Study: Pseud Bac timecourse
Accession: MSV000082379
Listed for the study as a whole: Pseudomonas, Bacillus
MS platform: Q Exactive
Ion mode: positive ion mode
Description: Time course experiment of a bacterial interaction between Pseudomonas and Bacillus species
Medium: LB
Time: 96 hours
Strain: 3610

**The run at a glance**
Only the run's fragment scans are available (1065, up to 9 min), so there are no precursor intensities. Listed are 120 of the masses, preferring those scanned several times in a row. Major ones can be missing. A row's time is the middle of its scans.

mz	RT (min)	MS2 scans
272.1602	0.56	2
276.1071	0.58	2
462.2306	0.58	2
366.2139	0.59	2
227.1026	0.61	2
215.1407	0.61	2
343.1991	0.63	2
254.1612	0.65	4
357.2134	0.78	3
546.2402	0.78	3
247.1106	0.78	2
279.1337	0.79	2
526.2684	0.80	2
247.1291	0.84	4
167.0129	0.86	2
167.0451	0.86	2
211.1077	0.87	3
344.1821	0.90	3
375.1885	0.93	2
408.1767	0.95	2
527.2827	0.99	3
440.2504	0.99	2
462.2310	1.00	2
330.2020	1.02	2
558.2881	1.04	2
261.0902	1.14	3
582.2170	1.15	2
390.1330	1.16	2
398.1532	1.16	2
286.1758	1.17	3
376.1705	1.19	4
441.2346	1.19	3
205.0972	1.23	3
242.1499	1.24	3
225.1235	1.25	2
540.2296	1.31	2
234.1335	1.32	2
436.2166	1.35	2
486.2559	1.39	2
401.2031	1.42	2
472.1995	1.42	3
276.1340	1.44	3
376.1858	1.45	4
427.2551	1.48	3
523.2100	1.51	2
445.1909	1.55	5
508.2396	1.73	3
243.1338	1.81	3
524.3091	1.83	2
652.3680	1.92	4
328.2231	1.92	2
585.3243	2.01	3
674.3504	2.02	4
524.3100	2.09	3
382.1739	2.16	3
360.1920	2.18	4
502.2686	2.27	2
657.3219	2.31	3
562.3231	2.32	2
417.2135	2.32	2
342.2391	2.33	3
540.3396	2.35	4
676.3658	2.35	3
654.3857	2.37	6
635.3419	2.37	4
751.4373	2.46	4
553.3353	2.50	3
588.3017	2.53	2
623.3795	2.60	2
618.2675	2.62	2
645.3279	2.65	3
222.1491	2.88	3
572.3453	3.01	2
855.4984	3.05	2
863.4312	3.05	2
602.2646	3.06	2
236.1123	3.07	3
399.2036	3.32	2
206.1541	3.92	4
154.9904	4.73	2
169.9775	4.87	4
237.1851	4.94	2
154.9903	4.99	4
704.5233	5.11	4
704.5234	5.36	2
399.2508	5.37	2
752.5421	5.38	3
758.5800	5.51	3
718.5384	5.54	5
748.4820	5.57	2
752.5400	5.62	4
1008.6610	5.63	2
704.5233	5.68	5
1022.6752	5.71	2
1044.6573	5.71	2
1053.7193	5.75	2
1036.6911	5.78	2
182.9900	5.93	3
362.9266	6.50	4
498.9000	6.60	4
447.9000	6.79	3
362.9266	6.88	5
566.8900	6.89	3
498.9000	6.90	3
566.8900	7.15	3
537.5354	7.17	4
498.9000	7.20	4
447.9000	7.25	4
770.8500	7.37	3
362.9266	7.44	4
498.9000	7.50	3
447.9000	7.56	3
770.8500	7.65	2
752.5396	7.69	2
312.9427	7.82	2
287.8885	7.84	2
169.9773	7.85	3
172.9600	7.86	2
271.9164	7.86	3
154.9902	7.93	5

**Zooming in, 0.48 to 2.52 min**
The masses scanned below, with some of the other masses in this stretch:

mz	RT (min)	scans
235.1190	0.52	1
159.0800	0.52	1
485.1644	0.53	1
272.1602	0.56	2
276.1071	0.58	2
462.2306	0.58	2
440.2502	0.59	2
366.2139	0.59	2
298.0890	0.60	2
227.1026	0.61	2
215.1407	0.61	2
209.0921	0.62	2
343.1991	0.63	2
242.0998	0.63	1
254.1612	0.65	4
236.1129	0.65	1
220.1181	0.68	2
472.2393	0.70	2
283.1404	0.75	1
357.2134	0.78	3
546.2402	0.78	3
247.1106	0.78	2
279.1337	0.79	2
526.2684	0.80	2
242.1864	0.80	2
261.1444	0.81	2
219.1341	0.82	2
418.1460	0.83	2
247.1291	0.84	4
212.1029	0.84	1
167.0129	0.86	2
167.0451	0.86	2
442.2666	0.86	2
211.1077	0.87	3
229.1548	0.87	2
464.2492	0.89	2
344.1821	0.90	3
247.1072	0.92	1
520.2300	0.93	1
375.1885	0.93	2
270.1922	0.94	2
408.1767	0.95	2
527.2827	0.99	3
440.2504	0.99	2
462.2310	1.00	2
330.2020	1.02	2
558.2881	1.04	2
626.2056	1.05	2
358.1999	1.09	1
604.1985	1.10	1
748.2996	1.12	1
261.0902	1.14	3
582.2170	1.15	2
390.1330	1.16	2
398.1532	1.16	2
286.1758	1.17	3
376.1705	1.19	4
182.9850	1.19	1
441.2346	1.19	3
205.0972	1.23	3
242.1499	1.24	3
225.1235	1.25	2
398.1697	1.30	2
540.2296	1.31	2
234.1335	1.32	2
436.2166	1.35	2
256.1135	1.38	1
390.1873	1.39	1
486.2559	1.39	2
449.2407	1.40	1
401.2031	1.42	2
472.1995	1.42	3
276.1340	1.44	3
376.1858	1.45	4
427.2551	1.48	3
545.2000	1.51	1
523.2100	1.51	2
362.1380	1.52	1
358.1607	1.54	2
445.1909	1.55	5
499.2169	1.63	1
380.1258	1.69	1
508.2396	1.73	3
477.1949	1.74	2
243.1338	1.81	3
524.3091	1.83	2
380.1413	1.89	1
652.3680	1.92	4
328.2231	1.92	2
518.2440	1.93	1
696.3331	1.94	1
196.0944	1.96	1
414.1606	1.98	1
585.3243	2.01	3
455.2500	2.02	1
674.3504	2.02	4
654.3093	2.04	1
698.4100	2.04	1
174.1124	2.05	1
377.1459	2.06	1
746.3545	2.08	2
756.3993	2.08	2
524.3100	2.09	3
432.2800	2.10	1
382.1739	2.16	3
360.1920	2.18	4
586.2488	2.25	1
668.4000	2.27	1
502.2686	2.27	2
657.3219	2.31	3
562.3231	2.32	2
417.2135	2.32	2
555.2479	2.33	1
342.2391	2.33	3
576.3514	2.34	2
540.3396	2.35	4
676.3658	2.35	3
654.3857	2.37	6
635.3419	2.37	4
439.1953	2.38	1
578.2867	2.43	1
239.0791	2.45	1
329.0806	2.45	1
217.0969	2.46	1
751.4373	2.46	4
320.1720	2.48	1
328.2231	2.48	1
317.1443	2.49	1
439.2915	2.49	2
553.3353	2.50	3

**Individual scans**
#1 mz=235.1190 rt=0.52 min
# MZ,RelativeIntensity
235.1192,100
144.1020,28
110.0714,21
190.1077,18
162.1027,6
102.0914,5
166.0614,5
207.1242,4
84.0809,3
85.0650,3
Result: Losses from the precursor: CO to 207.1242. Ion formula C11H15N4O2+; adduct and structure open.

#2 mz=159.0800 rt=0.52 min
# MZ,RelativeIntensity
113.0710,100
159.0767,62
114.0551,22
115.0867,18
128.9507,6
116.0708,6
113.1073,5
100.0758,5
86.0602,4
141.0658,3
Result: Formula: undetermined. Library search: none.

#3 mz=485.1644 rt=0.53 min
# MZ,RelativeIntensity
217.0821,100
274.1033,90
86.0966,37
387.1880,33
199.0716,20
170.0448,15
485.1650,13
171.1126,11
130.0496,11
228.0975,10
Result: Losses from the precursor: H3PO4 to 387.1880. Low-mass fragments fit 171.1126 C8H15N2O2+, 130.0496 C5H8NO3+, 86.0966 C5H12N+. Formula: undetermined. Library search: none.

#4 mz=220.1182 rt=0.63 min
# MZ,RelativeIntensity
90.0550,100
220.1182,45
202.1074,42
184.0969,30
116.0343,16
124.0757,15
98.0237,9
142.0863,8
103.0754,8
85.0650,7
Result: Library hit: pantothenic acid; C9H17NO5; [M+H]+; CC(C)(CO)C(O)C(=O)NCCC(=O)O.

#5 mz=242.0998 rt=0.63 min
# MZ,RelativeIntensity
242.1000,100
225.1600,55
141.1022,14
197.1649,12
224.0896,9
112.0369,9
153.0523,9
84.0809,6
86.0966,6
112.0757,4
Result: Comes out with scan 4, and together they fit one molecule, C9H17NO5, as [M+H]+ there and [M+Na]+ here. The ion is then C9H17NNaO5+.

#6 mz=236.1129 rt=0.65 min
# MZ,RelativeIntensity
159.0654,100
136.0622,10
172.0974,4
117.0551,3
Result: [M+NH4]+ of C9H14O6, probably triacetin, CC(=O)OCC(COC(C)=O)OC(C)=O.
Ranked candidates for C9H14O6 [M+NH4]+: triacetin, CC(=O)OCC(COC(C)=O)OC(C)=O: 0.89; something else: 0.11

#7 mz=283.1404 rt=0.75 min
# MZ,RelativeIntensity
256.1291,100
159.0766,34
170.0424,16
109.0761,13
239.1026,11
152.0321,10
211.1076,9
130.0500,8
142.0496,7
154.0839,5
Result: Losses from the precursor: HCN to 256.1291. Low-mass fragments fit 159.0766 C6H11N2O3+, 142.0496 C6H8NO3+, 130.0500 C5H8NO3+, 109.0761 C6H9N2+. Tentative formulas, best first: C12H19N4O4+, score 0.57. The first would be C12H18N4O4 as [M+H]+. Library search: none.

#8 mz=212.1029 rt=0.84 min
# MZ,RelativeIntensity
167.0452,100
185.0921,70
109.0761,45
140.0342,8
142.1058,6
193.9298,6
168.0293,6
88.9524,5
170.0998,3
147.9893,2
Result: Losses from the precursor: HCN to 185.0921, C2H7N to 167.0452. Likely formula C9H13N3O3 ([M+H]+, ion C9H14N3O3+).

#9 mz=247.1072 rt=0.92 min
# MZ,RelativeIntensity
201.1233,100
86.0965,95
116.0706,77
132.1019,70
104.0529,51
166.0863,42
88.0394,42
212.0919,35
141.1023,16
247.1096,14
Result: Ion formula probably C13H15N2O3+. A better scan would help confirm this.

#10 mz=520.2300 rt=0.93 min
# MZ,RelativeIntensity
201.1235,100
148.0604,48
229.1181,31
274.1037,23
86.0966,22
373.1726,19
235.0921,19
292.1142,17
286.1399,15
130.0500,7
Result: Low-mass fragments fit 148.0604 C5H10NO4+, 130.0500 C5H8NO3+, 86.0966 C5H12N+. Tentative formulas, best first: C25H34N3O9+, score 0.11. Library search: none.

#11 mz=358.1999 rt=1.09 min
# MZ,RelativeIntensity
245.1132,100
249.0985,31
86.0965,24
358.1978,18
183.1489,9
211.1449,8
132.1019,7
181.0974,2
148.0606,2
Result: Low-mass fragments fit 132.1019 C6H14NO2+, 86.0965 C5H12N+. Formula: undetermined. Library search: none.

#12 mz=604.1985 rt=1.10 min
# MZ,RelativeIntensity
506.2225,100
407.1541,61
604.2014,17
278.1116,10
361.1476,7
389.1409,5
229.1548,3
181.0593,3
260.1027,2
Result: Losses from the precursor: H3PO4 to 506.2225. Likely formula C21H36N5O12P ([M+Na]+, ion C21H36N5NaO12P+). This ion alone may not settle the call.

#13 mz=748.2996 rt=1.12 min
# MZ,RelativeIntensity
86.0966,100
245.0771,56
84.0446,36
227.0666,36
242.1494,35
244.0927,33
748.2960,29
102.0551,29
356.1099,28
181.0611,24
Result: Low-mass fragments fit 102.0551 C4H8NO2+, 86.0966 C5H12N+, 84.0446 C4H6NO+. Tentative formulas, best first: C44H43N3NaO7+, score 0.09. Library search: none.

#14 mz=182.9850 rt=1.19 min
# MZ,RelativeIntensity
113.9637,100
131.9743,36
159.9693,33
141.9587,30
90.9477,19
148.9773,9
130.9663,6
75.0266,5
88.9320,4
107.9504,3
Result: Reads as inorganic or metal-containing ion.

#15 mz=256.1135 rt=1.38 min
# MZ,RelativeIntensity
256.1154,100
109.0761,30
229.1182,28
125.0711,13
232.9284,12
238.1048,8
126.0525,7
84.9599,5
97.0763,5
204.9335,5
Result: Low-mass fragments fit 125.0711 C6H9N2O+, 109.0761 C6H9N2+, 97.0763 C5H9N2+. Formula: undetermined. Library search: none.

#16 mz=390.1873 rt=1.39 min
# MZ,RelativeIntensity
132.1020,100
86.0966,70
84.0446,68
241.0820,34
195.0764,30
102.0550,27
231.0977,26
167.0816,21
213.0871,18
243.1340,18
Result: [M+H]+ of C16H27N3O8; a weak lead is Glu-Glu-Leu, CC(C)CC(NC(=O)C(CCC(=O)O)NC(=O)C(N)CCC(=O)O)C(=O)O or something close to it. Likely class: Polypeptides.
Ranked candidates for C16H27N3O8 [M+H]+: Glu-Glu-Leu, CC(C)CC(NC(=O)C(CCC(=O)O)NC(=O)C(N)CCC(=O)O)C(=O)O: 0.34; Glu-Glu-Ile, CCC(C)C(NC(=O)C(CCC(=O)O)NC(=O)C(N)CCC(=O)O)C(=O)O: 0.10; something else: 0.56

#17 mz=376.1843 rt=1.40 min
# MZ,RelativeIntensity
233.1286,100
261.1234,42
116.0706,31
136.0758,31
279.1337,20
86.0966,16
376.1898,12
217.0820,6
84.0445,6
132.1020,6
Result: Low-mass fragments fit 136.0758 C8H10NO+, 132.1020 C6H14NO2+, 116.0706 C5H10NO2+, 86.0966 C5H12N+, 84.0445 C4H6NO+. Tentative formulas, best first: C17H27N3NaO5+, score 0.15. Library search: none.

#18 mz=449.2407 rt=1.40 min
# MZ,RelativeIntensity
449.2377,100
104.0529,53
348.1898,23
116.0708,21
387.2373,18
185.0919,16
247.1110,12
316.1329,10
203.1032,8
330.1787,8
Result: Ion formula probably C22H33N4O6+. The call may need more than this one scan.

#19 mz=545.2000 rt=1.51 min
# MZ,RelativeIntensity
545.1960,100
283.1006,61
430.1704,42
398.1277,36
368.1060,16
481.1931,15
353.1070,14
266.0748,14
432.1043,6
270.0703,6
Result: Formula: undetermined. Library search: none.

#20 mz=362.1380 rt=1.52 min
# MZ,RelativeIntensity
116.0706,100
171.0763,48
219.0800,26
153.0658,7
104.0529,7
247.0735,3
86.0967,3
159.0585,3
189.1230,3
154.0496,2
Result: [M+H]+ of C14H23N3O6S; a weak lead is Asp-Met-Pro, CSCCC(NC(=O)C(N)CC(=O)O)C(=O)N1CCCC1C(=O)O or something close to it. Likely class: Carboxylic acids and derivatives.
Ranked candidates for C14H23N3O6S [M+H]+: Asp-Met-Pro, CSCCC(NC(=O)C(N)CC(=O)O)C(=O)N1CCCC1C(=O)O: 0.41; Met-Asp-Pro, CSCCC(N)C(=O)NC(CC(=O)O)C(=O)N1CCCC1C(=O)O: 0.04; something else: 0.55

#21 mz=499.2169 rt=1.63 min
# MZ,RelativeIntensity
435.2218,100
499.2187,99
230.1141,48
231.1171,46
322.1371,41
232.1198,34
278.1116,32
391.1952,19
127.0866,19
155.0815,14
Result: Low-mass fragments fit 155.0815 C7H11N2O2+, 127.0866 C6H11N2O+. Formula: undetermined. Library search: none.

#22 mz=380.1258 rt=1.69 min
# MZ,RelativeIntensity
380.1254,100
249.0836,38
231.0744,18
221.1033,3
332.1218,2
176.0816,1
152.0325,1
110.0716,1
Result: Likely formula C15H23N3O5S ([M+Na]+, ion C15H23N3NaO5S+).

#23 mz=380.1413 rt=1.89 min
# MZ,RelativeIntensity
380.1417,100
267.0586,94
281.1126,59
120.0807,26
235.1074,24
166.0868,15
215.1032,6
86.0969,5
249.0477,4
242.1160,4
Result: Ion formula probably C15H23N3NaO7+. This ion alone may not settle the call.

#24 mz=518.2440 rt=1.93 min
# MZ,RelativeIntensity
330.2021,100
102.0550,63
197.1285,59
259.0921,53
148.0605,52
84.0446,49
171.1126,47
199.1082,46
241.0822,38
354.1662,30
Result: Likely formula C21H32N4O10 ([M+NH4]+, ion C21H36N5O10+). A better scan would help confirm this.
Ranked candidates for C21H32N4O10 [M+NH4]+: CC(C)CC(NC(=O)C1CCC(=O)N1)C(=O)NC(CCC(=O)O)C(=O)NC(CCC(=O)O)C(=O)O (in silico): 0.09; CCC(C)C(NC(=O)C1CCC(=O)N1)C(=O)NC(CCC(=O)O)C(=O)NC(CCC(=O)O)C(=O)O (in silico): 0.05; something else: 0.86

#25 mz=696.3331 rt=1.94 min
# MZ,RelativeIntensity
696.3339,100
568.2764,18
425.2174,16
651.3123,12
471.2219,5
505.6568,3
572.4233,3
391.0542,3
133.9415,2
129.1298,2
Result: Losses from the precursor: CH3NO to 651.3123. Likely formula C32H47N7O9 ([M+Na]+, ion C32H47N7NaO9+). A better scan would help confirm this.
Ranked candidates for C32H47N7O9 [M+Na]+: CC(N)C(=O)NC(C(=O)N1CCCC1C(=O)NC(Cc1ccc(O)cc1)C(=O)N1CCCC1C(=O)NC(CCC(N)=O)C(=O)O)C(C)C: 0.38; CC(=O)NCCCCC(N)C(=O)N1CCCC1C(=O)NC(Cc1ccc(O)cc1)C(=O)N1CCCC1C(=O)NC(CCC(N)=O)C(=O)O (in silico): 0.04; something else: 0.58

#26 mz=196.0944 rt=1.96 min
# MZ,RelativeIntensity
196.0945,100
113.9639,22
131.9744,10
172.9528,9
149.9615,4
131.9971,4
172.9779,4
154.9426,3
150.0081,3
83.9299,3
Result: Ion formula C8H15NNaO3+; adduct and structure open. This ion alone may not settle the call.

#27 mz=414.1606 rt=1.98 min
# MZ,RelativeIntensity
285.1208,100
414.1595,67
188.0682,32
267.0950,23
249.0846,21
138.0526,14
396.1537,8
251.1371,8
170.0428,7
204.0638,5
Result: Formula: undetermined. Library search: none.

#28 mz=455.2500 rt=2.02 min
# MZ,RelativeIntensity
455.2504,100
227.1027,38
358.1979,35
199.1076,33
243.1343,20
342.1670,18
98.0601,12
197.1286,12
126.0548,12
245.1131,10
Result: Ion formula probably C21H35N4O7+. The call may need more than this one scan.

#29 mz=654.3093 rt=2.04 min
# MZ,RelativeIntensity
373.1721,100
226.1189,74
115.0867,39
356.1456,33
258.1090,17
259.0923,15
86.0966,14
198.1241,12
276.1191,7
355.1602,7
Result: Likely formula C28H43N7O11 ([M+H]+, ion C28H44N7O11+). Likely class: Polypeptides.

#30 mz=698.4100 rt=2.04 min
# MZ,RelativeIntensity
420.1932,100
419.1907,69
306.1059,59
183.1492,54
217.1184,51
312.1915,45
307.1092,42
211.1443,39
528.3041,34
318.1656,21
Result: Likely formula C32H55N7O10 ([M+H]+, ion C32H56N7O10+). A better scan would help confirm this.

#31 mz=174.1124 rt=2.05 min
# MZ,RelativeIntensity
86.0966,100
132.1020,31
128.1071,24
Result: Losses from the precursor: C2H2O to 132.1020, CH2O2 to 128.1071. [M+H]+ of C8H15NO3; a weak lead is N-acetyl-l-leucine, CC(=O)NC(CC(C)C)C(=O)O or something close to it. Likely class: Carboxylic acids and derivatives.

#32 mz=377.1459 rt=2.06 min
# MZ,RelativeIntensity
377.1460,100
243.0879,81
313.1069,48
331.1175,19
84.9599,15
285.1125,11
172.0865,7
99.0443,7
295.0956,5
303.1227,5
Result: [M+H]+ of C17H20N4O6, probably Riboflavin, Cc1cc2nc3c(=O)[nH]c(=O)nc-3n(CC(O)C(O)C(O)CO)c2cc1C.
Ranked candidates for C17H20N4O6 [M+H]+: Riboflavin, Cc1cc2nc3c(=O)[nH]c(=O)nc-3n(CC(O)C(O)C(O)CO)c2cc1C: 0.87; something else: 0.13

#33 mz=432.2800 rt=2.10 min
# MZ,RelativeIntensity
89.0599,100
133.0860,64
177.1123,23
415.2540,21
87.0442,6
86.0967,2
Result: Losses from the precursor: NH3 to 415.2540. [M+NH4]+ of C18H38O10, probably Nonaethylene glycol, OCCOCCOCCOCCOCCOCCOCCOCCOCCO. Likely class: Organooxygen compounds.
Ranked candidates for C18H38O10 [M+NH4]+: Nonaethylene glycol, OCCOCCOCCOCCOCCOCCOCCOCCOCCO: 0.88; something else: 0.12

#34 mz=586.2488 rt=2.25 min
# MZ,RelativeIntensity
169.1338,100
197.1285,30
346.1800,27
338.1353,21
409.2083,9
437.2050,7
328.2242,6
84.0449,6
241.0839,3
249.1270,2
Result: Low-mass fragments fit 169.1338 C9H17N2O+, 84.0449 C4H6NO+. Formula: undetermined. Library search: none.

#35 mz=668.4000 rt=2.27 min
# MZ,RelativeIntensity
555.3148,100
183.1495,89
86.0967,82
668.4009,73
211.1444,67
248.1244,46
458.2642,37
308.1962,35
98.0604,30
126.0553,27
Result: [M+H]+ of C31H53N7O9; a weak lead is CCC(C)C(N)C(=O)N1CCCC1C(=O)N1CCCC1C(=O)NC(CC(C)C)C(=O)NC(C(=O)NC(CCC(N)=O)C(=O)O)C(C)O or something close to it. Likely class: Polypeptides.
Ranked candidates for C31H53N7O9 [M+H]+: CCC(C)C(N)C(=O)N1CCCC1C(=O)N1CCCC1C(=O)NC(CC(C)C)C(=O)NC(C(=O)NC(CCC(N)=O)C(=O)O)C(C)O: 0.24; something else: 0.76

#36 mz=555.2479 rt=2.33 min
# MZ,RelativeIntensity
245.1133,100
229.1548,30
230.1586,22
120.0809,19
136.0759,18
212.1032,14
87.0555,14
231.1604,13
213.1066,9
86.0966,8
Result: Low-mass fragments fit 136.0759 C8H10NO+, 120.0809 C8H10N+, 87.0555 C3H7N2O+, 86.0966 C5H12N+. Formula: undetermined. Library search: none.

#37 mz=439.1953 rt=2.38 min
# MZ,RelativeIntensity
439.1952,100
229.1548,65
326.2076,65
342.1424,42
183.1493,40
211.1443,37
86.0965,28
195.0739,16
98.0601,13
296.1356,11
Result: Likely formula C21H28N4O5 ([M+Na]+, ion C21H28N4NaO5+).
Ranked candidates for C21H28N4O5 [M+Na]+: NCC(=O)N1CCCC1C(=O)NC(Cc1ccccc1)C(=O)N1CCCC1C(=O)O (in silico): 0.09; O=C(CNC(=O)C1CCCN1)NC(Cc1ccccc1)C(=O)N1CCCC1C(=O)O (in silico): 0.05; NC(Cc1ccccc1)C(=O)N1CCCC1C(=O)NCC(=O)N1CCCC1C(=O)O: 0.03; something else: 0.83

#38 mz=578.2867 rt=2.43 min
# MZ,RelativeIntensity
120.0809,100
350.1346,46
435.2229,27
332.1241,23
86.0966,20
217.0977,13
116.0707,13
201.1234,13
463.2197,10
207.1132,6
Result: Low-mass fragments fit 120.0809 C8H10N+, 116.0707 C5H10NO2+, 86.0966 C5H12N+. Formula: undetermined. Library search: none.

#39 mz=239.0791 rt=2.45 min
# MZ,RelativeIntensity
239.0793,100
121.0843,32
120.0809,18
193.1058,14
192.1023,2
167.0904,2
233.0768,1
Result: Ion formula C12H12N2NaO2+; adduct and structure open. This ion alone may not settle the call.

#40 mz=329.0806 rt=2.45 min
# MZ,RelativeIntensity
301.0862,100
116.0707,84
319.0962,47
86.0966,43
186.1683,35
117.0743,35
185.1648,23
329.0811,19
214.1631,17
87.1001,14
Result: Losses from the precursor: CO to 301.0862. Low-mass fragments fit 116.0707 C5H10NO2+, 86.0966 C5H12N+. Formula: undetermined. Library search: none.

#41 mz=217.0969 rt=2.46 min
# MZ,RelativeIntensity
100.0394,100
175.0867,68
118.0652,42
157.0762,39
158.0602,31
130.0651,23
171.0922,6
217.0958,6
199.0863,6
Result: Losses from the precursor: C2H2O to 175.0867, C2H4O2 to 157.0762. [M+H]+ of C12H12N2O2, probably N-Acetyl-beta-oxotryptamine, CC(=O)NCC(=O)c1c[nH]c2ccccc12. Likely class: Indoles and derivatives.
Ranked candidates for C12H12N2O2 [M+H]+: N-Acetyl-beta-oxotryptamine, CC(=O)NCC(=O)c1c[nH]c2ccccc12: 0.70; N-[(1S)-1-(1H-indol-3-yl)-2-oxoethyl]acetamide, CC(=O)NC(C=O)c1c[nH]c2ccccc12: 0.04; something else: 0.26

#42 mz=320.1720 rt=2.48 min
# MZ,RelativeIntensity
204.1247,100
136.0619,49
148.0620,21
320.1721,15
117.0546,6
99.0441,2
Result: Likely formula C15H21N5O3 ([M+H]+, ion C15H22N5O3+).

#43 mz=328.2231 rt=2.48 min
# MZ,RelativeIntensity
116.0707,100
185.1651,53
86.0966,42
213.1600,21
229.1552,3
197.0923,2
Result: Likely formula C16H29N3O4 ([M+H]+, ion C16H30N3O4+). Likely class: Carboxylic acids and derivatives.
Ranked candidates for C16H29N3O4 [M+H]+: Ile-Val-Pro, CCC(C)C(N)C(=O)NC(C(=O)N1CCCC1C(=O)O)C(C)C: 0.10; Val-Ile-Pro, CCC(C)C(NC(=O)C(N)C(C)C)C(=O)N1CCCC1C(=O)O: 0.08; Leu-Val-Pro, CC(C)CC(N)C(=O)NC(C(=O)N1CCCC1C(=O)O)C(C)C: 0.06; Val-Leu-Pro, CC(C)CC(NC(=O)C(N)C(C)C)C(=O)N1CCCC1C(=O)O: 0.04; something else: 0.72

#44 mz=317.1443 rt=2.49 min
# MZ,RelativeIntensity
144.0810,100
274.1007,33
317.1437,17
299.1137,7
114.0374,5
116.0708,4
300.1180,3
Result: Low-mass fragments fit 144.0810 C10H10N+. Tentative formulas, best first: C16H21N4OS+, score 0.42. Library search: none.

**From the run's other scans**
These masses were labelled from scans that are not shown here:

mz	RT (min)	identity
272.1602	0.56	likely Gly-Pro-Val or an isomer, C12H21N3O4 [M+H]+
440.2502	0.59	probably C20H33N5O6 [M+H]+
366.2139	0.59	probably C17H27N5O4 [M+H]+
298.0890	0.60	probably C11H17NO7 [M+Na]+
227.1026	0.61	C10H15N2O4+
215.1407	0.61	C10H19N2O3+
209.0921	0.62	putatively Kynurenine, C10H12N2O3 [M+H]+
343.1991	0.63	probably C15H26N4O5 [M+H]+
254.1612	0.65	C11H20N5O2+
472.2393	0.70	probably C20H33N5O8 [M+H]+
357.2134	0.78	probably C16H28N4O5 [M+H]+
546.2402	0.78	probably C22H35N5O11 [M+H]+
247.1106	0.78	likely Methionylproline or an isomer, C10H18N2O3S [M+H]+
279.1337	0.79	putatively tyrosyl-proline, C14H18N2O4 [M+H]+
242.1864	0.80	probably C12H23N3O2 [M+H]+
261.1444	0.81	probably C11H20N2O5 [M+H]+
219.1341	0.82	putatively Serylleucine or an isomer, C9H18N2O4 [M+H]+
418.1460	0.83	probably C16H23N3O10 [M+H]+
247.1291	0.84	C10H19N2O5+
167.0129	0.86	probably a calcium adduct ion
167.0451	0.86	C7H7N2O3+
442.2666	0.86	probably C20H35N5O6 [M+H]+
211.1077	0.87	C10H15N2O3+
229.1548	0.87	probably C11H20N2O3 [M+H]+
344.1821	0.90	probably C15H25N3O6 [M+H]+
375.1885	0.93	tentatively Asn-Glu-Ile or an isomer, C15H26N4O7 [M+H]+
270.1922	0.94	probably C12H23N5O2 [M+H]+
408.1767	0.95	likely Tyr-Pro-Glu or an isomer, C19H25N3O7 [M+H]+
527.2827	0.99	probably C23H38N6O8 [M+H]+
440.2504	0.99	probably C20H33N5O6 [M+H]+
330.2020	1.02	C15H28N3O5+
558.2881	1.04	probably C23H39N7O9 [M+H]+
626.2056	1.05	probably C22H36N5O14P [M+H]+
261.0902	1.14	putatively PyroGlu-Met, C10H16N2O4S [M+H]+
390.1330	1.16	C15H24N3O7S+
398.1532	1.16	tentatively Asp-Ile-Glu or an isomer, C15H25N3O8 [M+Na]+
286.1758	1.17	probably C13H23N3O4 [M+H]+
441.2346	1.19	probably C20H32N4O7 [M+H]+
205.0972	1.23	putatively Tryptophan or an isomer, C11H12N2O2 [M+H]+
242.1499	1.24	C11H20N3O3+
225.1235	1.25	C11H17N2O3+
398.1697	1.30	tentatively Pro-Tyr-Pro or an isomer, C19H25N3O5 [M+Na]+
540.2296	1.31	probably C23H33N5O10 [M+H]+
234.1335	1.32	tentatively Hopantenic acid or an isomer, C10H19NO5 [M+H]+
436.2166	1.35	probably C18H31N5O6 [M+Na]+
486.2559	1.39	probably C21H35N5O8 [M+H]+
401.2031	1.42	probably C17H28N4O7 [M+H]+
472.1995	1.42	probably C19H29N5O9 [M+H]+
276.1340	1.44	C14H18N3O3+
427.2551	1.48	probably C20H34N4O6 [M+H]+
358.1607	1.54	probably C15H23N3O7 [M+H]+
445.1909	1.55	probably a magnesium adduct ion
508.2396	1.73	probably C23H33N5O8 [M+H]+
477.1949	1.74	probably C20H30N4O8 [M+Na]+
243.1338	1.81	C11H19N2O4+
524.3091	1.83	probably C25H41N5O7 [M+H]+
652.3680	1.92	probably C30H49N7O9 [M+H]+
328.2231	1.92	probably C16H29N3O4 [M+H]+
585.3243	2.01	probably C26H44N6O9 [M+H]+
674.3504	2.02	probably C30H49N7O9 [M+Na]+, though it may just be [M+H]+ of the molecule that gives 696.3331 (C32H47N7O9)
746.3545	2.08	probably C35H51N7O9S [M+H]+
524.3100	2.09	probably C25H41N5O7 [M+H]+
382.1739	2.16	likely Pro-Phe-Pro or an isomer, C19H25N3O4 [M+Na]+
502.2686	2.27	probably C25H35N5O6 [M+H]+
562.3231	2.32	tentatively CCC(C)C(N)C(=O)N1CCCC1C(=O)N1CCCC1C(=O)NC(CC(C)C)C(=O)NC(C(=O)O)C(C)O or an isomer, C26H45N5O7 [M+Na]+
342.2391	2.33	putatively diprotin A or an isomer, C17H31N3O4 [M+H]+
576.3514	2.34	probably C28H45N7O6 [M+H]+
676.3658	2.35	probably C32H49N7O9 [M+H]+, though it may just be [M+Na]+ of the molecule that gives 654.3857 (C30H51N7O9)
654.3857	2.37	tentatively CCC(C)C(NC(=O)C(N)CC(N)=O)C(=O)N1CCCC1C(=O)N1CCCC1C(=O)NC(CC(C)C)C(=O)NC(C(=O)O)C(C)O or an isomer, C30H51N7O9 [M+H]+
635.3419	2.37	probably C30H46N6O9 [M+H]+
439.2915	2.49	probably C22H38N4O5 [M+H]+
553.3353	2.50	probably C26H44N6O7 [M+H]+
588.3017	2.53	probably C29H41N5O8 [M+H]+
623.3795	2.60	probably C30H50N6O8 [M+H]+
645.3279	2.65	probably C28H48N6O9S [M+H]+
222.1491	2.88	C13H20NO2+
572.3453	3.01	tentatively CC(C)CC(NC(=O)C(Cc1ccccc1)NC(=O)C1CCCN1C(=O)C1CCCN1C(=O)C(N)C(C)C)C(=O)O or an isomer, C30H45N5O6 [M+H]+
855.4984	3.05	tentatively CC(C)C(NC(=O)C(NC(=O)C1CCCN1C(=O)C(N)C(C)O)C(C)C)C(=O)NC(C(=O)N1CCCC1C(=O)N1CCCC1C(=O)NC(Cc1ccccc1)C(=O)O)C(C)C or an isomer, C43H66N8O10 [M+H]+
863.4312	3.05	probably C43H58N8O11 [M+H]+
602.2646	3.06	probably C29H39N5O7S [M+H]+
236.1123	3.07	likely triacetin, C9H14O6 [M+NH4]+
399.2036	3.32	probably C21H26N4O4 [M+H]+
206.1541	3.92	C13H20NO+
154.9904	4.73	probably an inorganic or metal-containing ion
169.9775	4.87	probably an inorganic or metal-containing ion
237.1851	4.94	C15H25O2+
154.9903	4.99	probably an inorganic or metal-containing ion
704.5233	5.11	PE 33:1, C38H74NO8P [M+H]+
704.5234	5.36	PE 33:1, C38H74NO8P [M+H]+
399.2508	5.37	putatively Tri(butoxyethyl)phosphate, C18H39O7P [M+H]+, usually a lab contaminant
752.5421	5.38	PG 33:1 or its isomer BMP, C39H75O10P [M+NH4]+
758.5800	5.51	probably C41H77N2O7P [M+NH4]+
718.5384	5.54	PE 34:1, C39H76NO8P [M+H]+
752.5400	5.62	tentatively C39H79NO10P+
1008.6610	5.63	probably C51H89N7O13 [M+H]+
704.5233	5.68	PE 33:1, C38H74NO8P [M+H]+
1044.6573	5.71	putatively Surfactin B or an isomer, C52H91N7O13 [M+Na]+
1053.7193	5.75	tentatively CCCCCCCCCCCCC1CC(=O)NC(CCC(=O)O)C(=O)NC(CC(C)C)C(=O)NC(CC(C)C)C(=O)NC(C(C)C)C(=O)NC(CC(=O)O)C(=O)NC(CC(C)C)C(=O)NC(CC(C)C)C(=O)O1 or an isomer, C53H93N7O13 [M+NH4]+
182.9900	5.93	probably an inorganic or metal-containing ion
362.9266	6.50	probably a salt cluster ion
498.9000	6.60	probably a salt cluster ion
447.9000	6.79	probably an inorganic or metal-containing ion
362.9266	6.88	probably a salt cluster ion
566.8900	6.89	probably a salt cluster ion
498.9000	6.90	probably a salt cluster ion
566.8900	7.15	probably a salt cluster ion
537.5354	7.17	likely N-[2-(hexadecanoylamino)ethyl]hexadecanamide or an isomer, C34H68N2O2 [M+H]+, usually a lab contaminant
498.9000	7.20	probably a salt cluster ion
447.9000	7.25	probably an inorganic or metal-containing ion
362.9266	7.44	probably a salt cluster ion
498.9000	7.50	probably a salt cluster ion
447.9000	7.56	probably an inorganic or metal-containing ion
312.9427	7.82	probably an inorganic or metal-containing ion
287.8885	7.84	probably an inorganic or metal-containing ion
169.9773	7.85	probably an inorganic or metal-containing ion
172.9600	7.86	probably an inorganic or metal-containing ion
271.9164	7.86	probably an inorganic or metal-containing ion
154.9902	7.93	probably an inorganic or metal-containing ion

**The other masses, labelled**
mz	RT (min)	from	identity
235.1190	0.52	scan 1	probably C11H15N4O2+
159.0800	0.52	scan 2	unlabelled
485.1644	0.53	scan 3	unlabelled
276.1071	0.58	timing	probably [M+H]+ of the molecule that gives 298.0890 (C11H17NO7)
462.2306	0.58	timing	probably [M+Na]+ of the molecule that gives 440.2502 (C20H33N5O6)
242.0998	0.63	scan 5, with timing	probably [M+Na]+ of the molecule that gives 220.1181 (putatively pantothenic acid)
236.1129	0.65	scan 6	likely triacetin, C9H14O6 [M+NH4]+
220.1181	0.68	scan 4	putatively pantothenic acid, C9H17NO5 [M+H]+
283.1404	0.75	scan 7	unlabelled
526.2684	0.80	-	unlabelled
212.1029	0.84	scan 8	probably C9H13N3O3 [M+H]+
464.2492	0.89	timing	probably [M+Na]+ of the molecule that gives 442.2666 (C20H35N5O6)
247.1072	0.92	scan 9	tentatively C13H15N2O3+
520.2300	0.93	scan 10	unlabelled
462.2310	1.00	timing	probably [M+Na]+ of the molecule that gives 440.2504 (C20H33N5O6)
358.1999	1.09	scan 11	unlabelled
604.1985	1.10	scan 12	probably C21H36N5O12P [M+Na]+
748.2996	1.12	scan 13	unlabelled
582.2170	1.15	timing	probably [M+H]+ of the molecule that gives 604.1985 (C21H36N5O12P)
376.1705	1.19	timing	probably [M+H]+ of the molecule that gives 398.1532 (tentatively Asp-Ile-Glu or an isomer)
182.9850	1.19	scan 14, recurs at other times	probably an inorganic or metal-containing ion (perhaps background, or a peak's tail)
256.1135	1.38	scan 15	unlabelled
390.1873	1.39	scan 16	tentatively Glu-Glu-Leu or an isomer, C16H27N3O8 [M+H]+
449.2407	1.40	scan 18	tentatively C22H33N4O6+
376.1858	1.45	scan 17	unlabelled
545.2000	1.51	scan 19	unlabelled
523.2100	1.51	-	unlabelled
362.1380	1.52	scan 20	tentatively Asp-Met-Pro or an isomer, C14H23N3O6S [M+H]+
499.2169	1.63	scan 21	unlabelled
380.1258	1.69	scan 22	probably C15H23N3O5S [M+Na]+
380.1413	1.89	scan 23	tentatively C15H23N3NaO7+
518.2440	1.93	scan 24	probably C21H32N4O10 [M+NH4]+
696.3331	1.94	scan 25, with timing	probably C32H47N7O9 [M+Na]+, though it may just be [M+2Na-H]+ of the molecule that gives 652.3680 (C30H49N7O9)
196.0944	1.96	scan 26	probably C8H15NNaO3+
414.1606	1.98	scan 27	unlabelled
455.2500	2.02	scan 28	tentatively C21H35N4O7+
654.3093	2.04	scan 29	probably C28H43N7O11 [M+H]+
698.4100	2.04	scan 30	probably C32H55N7O10 [M+H]+
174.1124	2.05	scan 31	tentatively N-acetyl-l-leucine or an isomer, C8H15NO3 [M+H]+
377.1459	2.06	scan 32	likely Riboflavin, C17H20N4O6 [M+H]+
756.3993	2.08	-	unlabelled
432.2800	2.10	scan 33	likely Nonaethylene glycol, C18H38O10 [M+NH4]+, usually a lab contaminant
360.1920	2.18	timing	probably [M+H]+ of the molecule that gives 382.1739 (likely Pro-Phe-Pro or an isomer)
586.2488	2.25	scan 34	unlabelled
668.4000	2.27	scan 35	tentatively CCC(C)C(N)C(=O)N1CCCC1C(=O)N1CCCC1C(=O)NC(CC(C)C)C(=O)NC(C(=O)NC(CCC(N)=O)C(=O)O)C(C)O or an isomer, C31H53N7O9 [M+H]+
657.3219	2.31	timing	probably [M+Na]+ of the molecule that gives 635.3419 (C30H46N6O9)
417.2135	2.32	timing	probably [M+H]+ of the molecule that gives 439.1953 (C21H28N4O5)
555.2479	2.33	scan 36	unlabelled
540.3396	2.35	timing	probably [M+H]+ of the molecule that gives 562.3231 (C26H45N5O7)
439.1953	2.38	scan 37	probably C21H28N4O5 [M+Na]+
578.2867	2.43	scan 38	unlabelled
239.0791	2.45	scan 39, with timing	probably [M+Na]+ of the molecule that gives 217.0969 (likely N-Acetyl-beta-oxotryptamine)
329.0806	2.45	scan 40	unlabelled
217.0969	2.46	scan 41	likely N-Acetyl-beta-oxotryptamine, C12H12N2O2 [M+H]+
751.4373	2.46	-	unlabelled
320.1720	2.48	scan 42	probably C15H21N5O3 [M+H]+
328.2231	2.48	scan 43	probably C16H29N3O4 [M+H]+
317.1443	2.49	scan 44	unlabelled
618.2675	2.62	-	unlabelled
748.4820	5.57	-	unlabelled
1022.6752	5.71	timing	probably [M+H]+ of the molecule that gives 1044.6573 (putatively Surfactin B or an isomer)
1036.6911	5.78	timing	probably [M+H]+ of the molecule that gives 1053.7193 (C53H93N7O13)
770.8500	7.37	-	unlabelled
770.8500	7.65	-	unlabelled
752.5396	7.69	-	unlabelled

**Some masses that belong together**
- At 0.59 min, 2 masses probably come from one molecule, C20H33N5O6: 440.2502 [M+H]+ and 462.2306 [M+Na]+.
- At 0.60 min, 2 masses probably come from one molecule, C11H17NO7: 298.0890 [M+Na]+ and 276.1071 [M+H]+.
- At 0.68 min, 2 masses probably come from one molecule, putatively pantothenic acid (C9H17NO5): 220.1181 [M+H]+ and 242.0998 [M+Na]+.
- At 0.86 min, 2 masses probably come from one molecule, C20H35N5O6: 442.2666 [M+H]+ and 464.2492 [M+Na]+.
- At 0.99 min, 2 masses probably come from one molecule, C20H33N5O6: 440.2504 [M+H]+ and 462.2310 [M+Na]+.
- At 1.10 min, 2 masses probably come from one molecule, C21H36N5O12P: 604.1985 [M+Na]+ and 582.2170 [M+H]+.
- At 1.16 min, 2 masses probably come from one molecule, tentatively Asp-Ile-Glu or an isomer (C15H25N3O8): 398.1532 [M+Na]+ and 376.1705 [M+H]+.
- At 2.16 min, 2 masses probably come from one molecule, likely Pro-Phe-Pro or an isomer (C19H25N3O4): 382.1739 [M+Na]+ and 360.1920 [M+H]+.
- At 2.32 min, 2 masses probably come from one molecule, tentatively CCC(C)C(N)C(=O)N1CCCC1C(=O)N1CCCC1C(=O)NC(CC(C)C)C(=O)NC(C(=O)O)C(C)O or an isomer (C26H45N5O7): 562.3231 [M+Na]+ and 540.3396 [M+H]+.
- At 2.37 min, 2 masses probably come from one molecule, C30H46N6O9: 635.3419 [M+H]+ and 657.3219 [M+Na]+.
- At 2.38 min, 2 masses probably come from one molecule, C21H28N4O5: 439.1953 [M+Na]+ and 417.2135 [M+H]+.
- At 2.46 min, 2 masses probably come from one molecule, likely N-Acetyl-beta-oxotryptamine (C12H12N2O2): 217.0969 [M+H]+ and 239.0791 [M+Na]+.
- At 5.71 min, 2 masses probably come from one molecule, putatively Surfactin B or an isomer (C52H91N7O13): 1044.6573 [M+Na]+ and 1022.6752 [M+H]+.
- At 5.75 min, 2 masses probably come from one molecule, tentatively CCCCCCCCCCCCC1CC(=O)NC(CCC(=O)O)C(=O)NC(CC(C)C)C(=O)NC(CC(C)C)C(=O)NC(C(C)C)C(=O)NC(CC(=O)O)C(=O)NC(CC(C)C)C(=O)NC(CC(C)C)C(=O)O1 or an isomer (C53H93N7O13): 1053.7193 [M+NH4]+ and 1036.6911 [M+H]+.